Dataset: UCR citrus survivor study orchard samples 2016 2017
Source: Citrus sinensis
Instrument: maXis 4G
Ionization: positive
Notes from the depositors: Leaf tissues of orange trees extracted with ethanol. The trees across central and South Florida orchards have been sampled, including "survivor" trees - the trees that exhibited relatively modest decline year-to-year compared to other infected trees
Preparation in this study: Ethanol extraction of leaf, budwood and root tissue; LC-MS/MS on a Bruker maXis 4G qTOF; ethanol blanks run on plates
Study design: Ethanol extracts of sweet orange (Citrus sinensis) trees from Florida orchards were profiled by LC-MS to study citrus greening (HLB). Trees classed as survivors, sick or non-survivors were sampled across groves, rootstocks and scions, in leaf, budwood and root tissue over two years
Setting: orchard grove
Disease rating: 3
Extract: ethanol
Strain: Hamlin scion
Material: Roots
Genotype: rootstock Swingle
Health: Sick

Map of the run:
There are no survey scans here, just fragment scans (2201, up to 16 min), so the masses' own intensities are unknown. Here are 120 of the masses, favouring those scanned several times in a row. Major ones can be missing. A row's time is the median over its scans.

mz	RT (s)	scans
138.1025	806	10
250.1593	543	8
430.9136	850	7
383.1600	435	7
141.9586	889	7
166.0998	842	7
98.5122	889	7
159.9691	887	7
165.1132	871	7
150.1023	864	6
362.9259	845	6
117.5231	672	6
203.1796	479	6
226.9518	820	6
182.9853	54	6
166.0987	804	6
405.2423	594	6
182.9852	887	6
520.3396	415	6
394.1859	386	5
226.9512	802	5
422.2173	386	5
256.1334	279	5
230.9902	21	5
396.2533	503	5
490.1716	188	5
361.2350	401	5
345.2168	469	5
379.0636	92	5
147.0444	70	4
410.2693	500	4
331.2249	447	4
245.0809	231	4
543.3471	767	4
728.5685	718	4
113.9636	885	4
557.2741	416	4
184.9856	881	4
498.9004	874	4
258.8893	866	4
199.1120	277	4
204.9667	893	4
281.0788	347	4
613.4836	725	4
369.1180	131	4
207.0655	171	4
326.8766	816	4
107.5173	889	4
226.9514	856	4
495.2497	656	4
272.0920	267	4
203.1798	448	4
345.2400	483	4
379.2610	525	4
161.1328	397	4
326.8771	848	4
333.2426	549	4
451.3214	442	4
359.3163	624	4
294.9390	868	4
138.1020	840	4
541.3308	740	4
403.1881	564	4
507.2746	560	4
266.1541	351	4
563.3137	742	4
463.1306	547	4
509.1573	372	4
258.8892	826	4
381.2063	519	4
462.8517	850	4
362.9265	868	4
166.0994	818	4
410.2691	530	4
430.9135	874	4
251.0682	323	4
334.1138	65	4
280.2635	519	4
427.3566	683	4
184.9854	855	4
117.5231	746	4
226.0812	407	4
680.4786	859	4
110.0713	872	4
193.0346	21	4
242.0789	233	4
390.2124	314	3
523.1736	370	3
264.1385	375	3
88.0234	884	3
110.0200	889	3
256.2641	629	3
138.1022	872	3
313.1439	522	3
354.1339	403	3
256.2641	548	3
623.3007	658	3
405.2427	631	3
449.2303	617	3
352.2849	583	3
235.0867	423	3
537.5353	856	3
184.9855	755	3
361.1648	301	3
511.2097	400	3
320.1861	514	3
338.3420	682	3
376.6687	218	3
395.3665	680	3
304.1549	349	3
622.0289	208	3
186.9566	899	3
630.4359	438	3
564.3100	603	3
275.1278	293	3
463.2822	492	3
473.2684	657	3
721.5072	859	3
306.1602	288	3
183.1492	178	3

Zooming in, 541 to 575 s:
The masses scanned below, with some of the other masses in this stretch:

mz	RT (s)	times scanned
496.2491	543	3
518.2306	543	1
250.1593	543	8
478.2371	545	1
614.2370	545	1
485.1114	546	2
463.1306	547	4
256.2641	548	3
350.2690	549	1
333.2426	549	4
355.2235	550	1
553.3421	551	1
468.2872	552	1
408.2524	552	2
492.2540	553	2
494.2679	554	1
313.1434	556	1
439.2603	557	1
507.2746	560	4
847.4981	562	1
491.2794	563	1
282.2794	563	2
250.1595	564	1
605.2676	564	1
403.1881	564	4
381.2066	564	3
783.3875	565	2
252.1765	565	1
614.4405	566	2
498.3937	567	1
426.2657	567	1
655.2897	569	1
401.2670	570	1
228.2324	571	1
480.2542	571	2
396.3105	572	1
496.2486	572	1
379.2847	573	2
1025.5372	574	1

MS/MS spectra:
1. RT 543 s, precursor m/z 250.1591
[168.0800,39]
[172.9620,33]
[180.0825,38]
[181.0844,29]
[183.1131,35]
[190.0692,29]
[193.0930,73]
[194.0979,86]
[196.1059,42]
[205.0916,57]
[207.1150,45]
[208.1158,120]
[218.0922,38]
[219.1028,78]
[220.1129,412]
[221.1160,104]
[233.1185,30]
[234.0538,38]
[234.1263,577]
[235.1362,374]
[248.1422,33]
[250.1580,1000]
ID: Ion C18H20N+, likely [M+H]+ of C18H19N; structure open.
Peak assignments: 168.0800 C12H10N+; 180.0825 C13H10N+; 194.0979 C14H12N+; 220.1129 C16H14N+; 234.1263 C17H16N+; 250.1580 precursor

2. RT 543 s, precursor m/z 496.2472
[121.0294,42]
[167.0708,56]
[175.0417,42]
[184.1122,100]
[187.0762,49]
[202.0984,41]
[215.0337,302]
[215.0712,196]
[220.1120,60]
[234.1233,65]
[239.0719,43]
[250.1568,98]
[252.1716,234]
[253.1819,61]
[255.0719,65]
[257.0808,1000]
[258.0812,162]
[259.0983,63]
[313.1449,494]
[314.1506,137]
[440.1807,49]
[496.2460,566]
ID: Ion formula probably C32H34NO4+.
Peak assignments: 121.0294 C7H5O2+; 167.0708 C9H11O3+; 184.1122 C13H14N+; 187.0762 C12H11O2+; 215.0337 C12H7O4+; 215.0712 C13H11O3+; 220.1120 C16H14N+; 239.0719 C15H11O3+; 257.0808 C15H13O4+; 259.0983 C15H15O4+; 313.1449 C19H21O4+; 496.2460 precursor

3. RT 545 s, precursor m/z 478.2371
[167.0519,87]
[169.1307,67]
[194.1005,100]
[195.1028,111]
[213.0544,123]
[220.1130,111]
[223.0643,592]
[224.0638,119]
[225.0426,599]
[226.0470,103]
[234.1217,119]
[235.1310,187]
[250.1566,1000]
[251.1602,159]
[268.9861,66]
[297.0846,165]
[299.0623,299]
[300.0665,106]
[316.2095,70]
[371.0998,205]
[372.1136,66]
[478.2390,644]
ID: Likely siloxane background ion. A better scan would help confirm this.

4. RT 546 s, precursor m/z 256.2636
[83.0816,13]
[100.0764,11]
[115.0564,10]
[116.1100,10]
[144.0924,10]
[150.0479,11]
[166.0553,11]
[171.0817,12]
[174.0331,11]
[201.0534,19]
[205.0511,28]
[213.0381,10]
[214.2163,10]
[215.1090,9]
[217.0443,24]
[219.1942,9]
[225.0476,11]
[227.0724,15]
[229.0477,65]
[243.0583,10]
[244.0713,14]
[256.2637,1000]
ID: Ion formula probably C16H34NO+. A better scan would help confirm this.

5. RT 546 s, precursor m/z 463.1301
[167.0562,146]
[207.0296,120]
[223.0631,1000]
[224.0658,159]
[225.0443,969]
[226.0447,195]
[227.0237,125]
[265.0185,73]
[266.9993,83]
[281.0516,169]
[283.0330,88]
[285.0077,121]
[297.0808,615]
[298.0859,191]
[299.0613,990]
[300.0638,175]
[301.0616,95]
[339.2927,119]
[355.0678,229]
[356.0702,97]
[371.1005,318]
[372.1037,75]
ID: No formula scored well. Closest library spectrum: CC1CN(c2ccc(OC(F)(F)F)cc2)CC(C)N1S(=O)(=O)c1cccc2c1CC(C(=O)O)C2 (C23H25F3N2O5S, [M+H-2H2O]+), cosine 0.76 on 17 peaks; too weak to name it.

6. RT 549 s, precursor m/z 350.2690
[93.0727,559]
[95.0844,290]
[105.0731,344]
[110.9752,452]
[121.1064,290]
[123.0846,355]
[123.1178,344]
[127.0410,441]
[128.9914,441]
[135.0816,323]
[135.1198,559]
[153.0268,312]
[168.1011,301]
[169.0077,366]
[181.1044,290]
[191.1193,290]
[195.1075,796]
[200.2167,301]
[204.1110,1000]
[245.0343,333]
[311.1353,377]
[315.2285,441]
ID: Ion formula probably C21H36NO3+. Some main peaks are unassigned, so the spectrum may be mixed.

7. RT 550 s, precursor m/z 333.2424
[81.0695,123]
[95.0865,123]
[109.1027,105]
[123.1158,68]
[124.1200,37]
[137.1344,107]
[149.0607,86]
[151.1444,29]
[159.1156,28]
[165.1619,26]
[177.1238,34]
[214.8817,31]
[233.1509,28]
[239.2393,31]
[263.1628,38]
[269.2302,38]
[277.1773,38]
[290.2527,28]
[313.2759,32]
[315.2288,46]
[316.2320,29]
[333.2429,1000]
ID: Composition C21H33O3+; not identified further.

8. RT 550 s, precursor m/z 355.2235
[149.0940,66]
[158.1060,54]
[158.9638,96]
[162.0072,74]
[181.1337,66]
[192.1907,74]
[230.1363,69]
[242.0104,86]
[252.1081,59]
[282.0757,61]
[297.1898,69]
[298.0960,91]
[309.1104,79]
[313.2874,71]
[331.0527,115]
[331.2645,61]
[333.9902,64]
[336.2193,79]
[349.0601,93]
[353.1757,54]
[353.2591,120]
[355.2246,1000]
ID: Ion formula probably C21H32NaO3+. This ion alone may not settle the call.

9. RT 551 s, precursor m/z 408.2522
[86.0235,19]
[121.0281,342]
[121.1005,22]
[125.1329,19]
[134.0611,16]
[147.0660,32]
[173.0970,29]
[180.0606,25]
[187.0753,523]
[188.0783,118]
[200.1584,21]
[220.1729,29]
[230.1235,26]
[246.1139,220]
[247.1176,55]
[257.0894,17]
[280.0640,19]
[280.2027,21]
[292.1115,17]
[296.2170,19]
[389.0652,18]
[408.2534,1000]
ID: Ion formula probably C26H34NO3+. A better scan would help confirm this.
Peak assignments: 121.0281 C7H5O2+; 121.1005 C9H13+; 173.0970 C12H13O+; 187.0753 C12H11O2+; 246.1139 C14H16NO3+; 408.2534 precursor

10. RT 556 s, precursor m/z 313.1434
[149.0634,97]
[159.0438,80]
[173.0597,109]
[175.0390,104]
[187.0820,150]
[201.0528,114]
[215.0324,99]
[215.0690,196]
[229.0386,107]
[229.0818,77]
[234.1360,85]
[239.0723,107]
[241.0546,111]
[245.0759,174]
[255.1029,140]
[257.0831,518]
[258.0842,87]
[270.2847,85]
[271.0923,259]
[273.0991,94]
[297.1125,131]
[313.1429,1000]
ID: Ion C19H21O4+, likely [M+H]+ of C19H20O4; structure open.

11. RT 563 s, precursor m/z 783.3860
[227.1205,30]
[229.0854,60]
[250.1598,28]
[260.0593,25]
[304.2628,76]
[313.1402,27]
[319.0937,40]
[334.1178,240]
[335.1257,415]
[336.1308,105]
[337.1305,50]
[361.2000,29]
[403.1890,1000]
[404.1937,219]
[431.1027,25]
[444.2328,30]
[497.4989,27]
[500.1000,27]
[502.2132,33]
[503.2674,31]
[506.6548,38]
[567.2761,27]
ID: Ion formula probably C48H56NaO8+.
Peak assignments: 319.0937 C18H16NaO4+

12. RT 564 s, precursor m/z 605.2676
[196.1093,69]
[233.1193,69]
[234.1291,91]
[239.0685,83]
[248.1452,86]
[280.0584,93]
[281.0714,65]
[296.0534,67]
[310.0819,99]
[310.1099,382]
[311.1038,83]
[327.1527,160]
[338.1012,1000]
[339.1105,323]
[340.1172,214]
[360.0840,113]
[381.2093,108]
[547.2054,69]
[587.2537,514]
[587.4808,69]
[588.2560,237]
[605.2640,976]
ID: Tentative formulas, best first: C34H41N2O6S+ 0.42; C37H37N2O6+ 0.22. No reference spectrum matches.

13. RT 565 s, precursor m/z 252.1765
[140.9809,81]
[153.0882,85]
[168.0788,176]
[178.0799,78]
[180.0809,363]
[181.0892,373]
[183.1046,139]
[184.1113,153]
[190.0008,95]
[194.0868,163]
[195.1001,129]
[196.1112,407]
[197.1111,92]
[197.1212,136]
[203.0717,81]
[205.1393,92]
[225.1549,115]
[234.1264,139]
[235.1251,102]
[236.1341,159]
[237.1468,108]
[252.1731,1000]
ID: Ion formula probably C18H22N+. A better scan would help confirm this.

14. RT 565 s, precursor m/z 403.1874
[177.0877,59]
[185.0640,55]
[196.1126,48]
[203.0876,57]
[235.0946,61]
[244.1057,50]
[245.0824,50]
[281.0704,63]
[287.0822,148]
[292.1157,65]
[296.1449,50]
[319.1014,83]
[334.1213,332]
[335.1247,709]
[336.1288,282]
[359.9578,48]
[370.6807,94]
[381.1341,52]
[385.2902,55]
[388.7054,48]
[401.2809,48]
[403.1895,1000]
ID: Ion formula probably C24H28NaO4+.
Peak assignments: 177.0877 C9H14NaO2+; 245.0824 C14H13O4+; 335.1247 C19H20NaO4+; 403.1895 precursor
Chance of each structure for C24H28O4 [M+Na]+: Ponfolin, C=CC(C)(C)Oc1c2c(c(C(C)(C)C=C)c3oc(=O)ccc13)OC(C)(C)C=C2 12%; something else 88%

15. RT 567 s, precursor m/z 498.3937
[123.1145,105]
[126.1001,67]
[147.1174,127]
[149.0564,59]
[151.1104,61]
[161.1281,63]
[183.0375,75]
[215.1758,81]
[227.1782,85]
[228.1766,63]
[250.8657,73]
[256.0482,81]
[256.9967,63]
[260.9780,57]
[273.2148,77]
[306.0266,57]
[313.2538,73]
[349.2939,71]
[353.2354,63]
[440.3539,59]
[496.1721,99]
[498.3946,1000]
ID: Ion formula probably C32H52NO3+. A better scan would help confirm this.

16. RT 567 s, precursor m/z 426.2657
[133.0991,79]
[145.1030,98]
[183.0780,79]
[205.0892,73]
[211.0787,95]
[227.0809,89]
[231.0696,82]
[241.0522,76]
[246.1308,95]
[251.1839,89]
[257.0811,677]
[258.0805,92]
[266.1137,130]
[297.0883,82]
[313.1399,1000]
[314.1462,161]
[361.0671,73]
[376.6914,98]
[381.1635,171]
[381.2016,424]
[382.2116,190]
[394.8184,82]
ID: Ion formula probably C26H36NO4+. A better scan would help confirm this. Some main peaks are unassigned, so the spectrum may be mixed.

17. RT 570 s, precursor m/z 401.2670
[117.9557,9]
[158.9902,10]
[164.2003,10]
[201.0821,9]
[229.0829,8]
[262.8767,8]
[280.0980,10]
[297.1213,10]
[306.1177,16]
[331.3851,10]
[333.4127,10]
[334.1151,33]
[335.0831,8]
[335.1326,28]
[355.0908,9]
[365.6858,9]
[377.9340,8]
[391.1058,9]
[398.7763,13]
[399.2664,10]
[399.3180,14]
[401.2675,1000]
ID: Ion formula probably C23H38NaO4+. This ion alone may not settle the call.

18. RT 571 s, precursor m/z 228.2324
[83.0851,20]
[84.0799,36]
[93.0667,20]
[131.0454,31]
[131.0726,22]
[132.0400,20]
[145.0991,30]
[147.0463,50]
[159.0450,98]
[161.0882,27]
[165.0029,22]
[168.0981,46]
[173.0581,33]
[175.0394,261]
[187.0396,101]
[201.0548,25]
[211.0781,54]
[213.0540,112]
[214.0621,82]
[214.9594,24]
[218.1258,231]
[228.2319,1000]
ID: Composition C14H30NO+; not identified further. A better scan would help confirm this.

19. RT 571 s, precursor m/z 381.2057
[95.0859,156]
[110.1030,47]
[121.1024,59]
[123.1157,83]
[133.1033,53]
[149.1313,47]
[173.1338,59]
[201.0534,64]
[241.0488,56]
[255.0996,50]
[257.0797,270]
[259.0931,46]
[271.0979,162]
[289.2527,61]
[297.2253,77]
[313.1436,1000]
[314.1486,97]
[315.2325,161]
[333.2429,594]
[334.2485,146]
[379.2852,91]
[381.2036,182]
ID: Ion formula probably C24H29O4+. A better scan would help confirm this.
Peak assignments: 95.0859 C7H11+; 121.1024 C9H13+; 123.1157 C9H15+; 149.1313 C11H17+; 173.1338 C13H17+; 201.0534 C12H9O3+; 241.0488 C14H9O4+; 255.0996 C16H15O3+; 257.0797 C15H13O4+; 271.0979 C16H15O4+; 313.1436 C19H21O4+; 381.2036 precursor

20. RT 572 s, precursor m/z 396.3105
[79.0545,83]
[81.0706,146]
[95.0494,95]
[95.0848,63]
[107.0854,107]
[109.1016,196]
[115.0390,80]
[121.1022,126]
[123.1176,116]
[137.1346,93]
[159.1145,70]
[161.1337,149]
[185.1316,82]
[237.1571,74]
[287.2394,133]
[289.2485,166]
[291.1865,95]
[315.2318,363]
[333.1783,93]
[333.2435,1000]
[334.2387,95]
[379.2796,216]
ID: Ion C23H42NO4+, likely [M+NH4]+ of C23H38O4; structure open.
Peak assignments: 79.0545 C6H7+; 81.0706 C6H9+; 95.0494 C6H7O+; 95.0848 C7H11+; 107.0854 C8H11+; 109.1016 C8H13+; 115.0390 C5H7O3+; 121.1022 C9H13+; 123.1176 C9H15+; 161.1337 C12H17+; 185.1316 C14H17+; 287.2394 C20H31O+; 315.2318 C21H31O2+; 333.2435 C21H33O3+; 334.2387 C20H32NO3+
Chance of each structure for C23H38O4 [M+NH4]+: CCOC1CC2(CCC3(O2)C(C)C(=O)C(C)C2C(C)(C)CCCC23C)CO1 6%; something else 94%

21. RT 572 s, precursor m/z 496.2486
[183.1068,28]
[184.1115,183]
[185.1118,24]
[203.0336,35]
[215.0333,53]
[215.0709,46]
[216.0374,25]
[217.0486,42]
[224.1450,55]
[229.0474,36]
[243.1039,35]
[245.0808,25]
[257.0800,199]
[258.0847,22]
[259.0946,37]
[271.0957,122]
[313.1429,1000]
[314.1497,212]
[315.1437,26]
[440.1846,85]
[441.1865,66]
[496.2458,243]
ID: Ion formula probably C32H34NO4+.
Peak assignments: 184.1115 C13H14N+; 215.0333 C12H7O4+; 215.0709 C13H11O3+; 217.0486 C12H9O4+; 224.1450 C16H18N+; 257.0800 C15H13O4+; 271.0957 C16H15O4+; 313.1429 C19H21O4+; 440.1846 C28H26NO4+; 496.2458 precursor

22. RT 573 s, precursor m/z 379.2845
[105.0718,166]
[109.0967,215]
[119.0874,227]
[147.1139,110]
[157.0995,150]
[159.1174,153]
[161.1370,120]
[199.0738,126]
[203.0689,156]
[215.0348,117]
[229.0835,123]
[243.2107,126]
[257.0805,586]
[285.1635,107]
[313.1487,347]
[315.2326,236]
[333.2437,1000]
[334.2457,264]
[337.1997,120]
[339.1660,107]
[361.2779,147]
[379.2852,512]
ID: Appears at about the same time as scan 20, and the two masses fit one molecule, C23H38O4, as [M+NH4]+ there and [M+H]+ here. So this ion is probably C23H39O4+.

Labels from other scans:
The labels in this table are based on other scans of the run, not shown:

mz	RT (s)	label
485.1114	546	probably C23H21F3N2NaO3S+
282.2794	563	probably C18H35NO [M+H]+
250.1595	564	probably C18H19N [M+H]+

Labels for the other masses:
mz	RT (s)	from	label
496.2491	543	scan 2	tentatively C32H34NO4+
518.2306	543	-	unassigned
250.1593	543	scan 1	probably C18H19N [M+H]+
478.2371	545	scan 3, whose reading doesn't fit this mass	unassigned
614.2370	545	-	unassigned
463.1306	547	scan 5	unassigned
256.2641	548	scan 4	tentatively C16H34NO+
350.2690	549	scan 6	tentatively C21H36NO3+ (the spectrum may be mixed)
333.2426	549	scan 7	probably C21H33O3+
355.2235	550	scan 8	tentatively C21H32NaO3+
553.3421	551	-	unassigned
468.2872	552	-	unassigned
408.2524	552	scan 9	tentatively C26H34NO3+
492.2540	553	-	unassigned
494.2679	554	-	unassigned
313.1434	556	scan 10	probably C19H20O4 [M+H]+
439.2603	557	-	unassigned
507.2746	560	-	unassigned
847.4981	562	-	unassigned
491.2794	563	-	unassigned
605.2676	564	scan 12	unassigned
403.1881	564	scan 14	tentatively C24H28NaO4+
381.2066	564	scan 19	tentatively C24H29O4+
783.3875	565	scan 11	tentatively C48H56NaO8+
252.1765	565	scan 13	tentatively C18H22N+
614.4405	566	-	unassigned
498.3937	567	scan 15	tentatively C32H52NO3+
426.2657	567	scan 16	tentatively C26H36NO4+ (the spectrum may be mixed)
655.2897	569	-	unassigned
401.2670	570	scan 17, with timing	probably [M+Na]+ of the molecule that gives 396.3105 (C23H38O4)
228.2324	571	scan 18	probably C14H30NO+
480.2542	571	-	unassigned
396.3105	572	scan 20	probably C23H38O4 [M+NH4]+
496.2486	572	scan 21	tentatively C32H34NO4+
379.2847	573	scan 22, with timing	probably [M+H]+ of the molecule that gives 396.3105 (C23H38O4)
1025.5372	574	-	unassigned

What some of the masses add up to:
- At 572 s, 3 masses probably come from one molecule, C23H38O4: 396.3105 [M+NH4]+, 379.2847 [M+H]+ and 401.2670 [M+Na]+.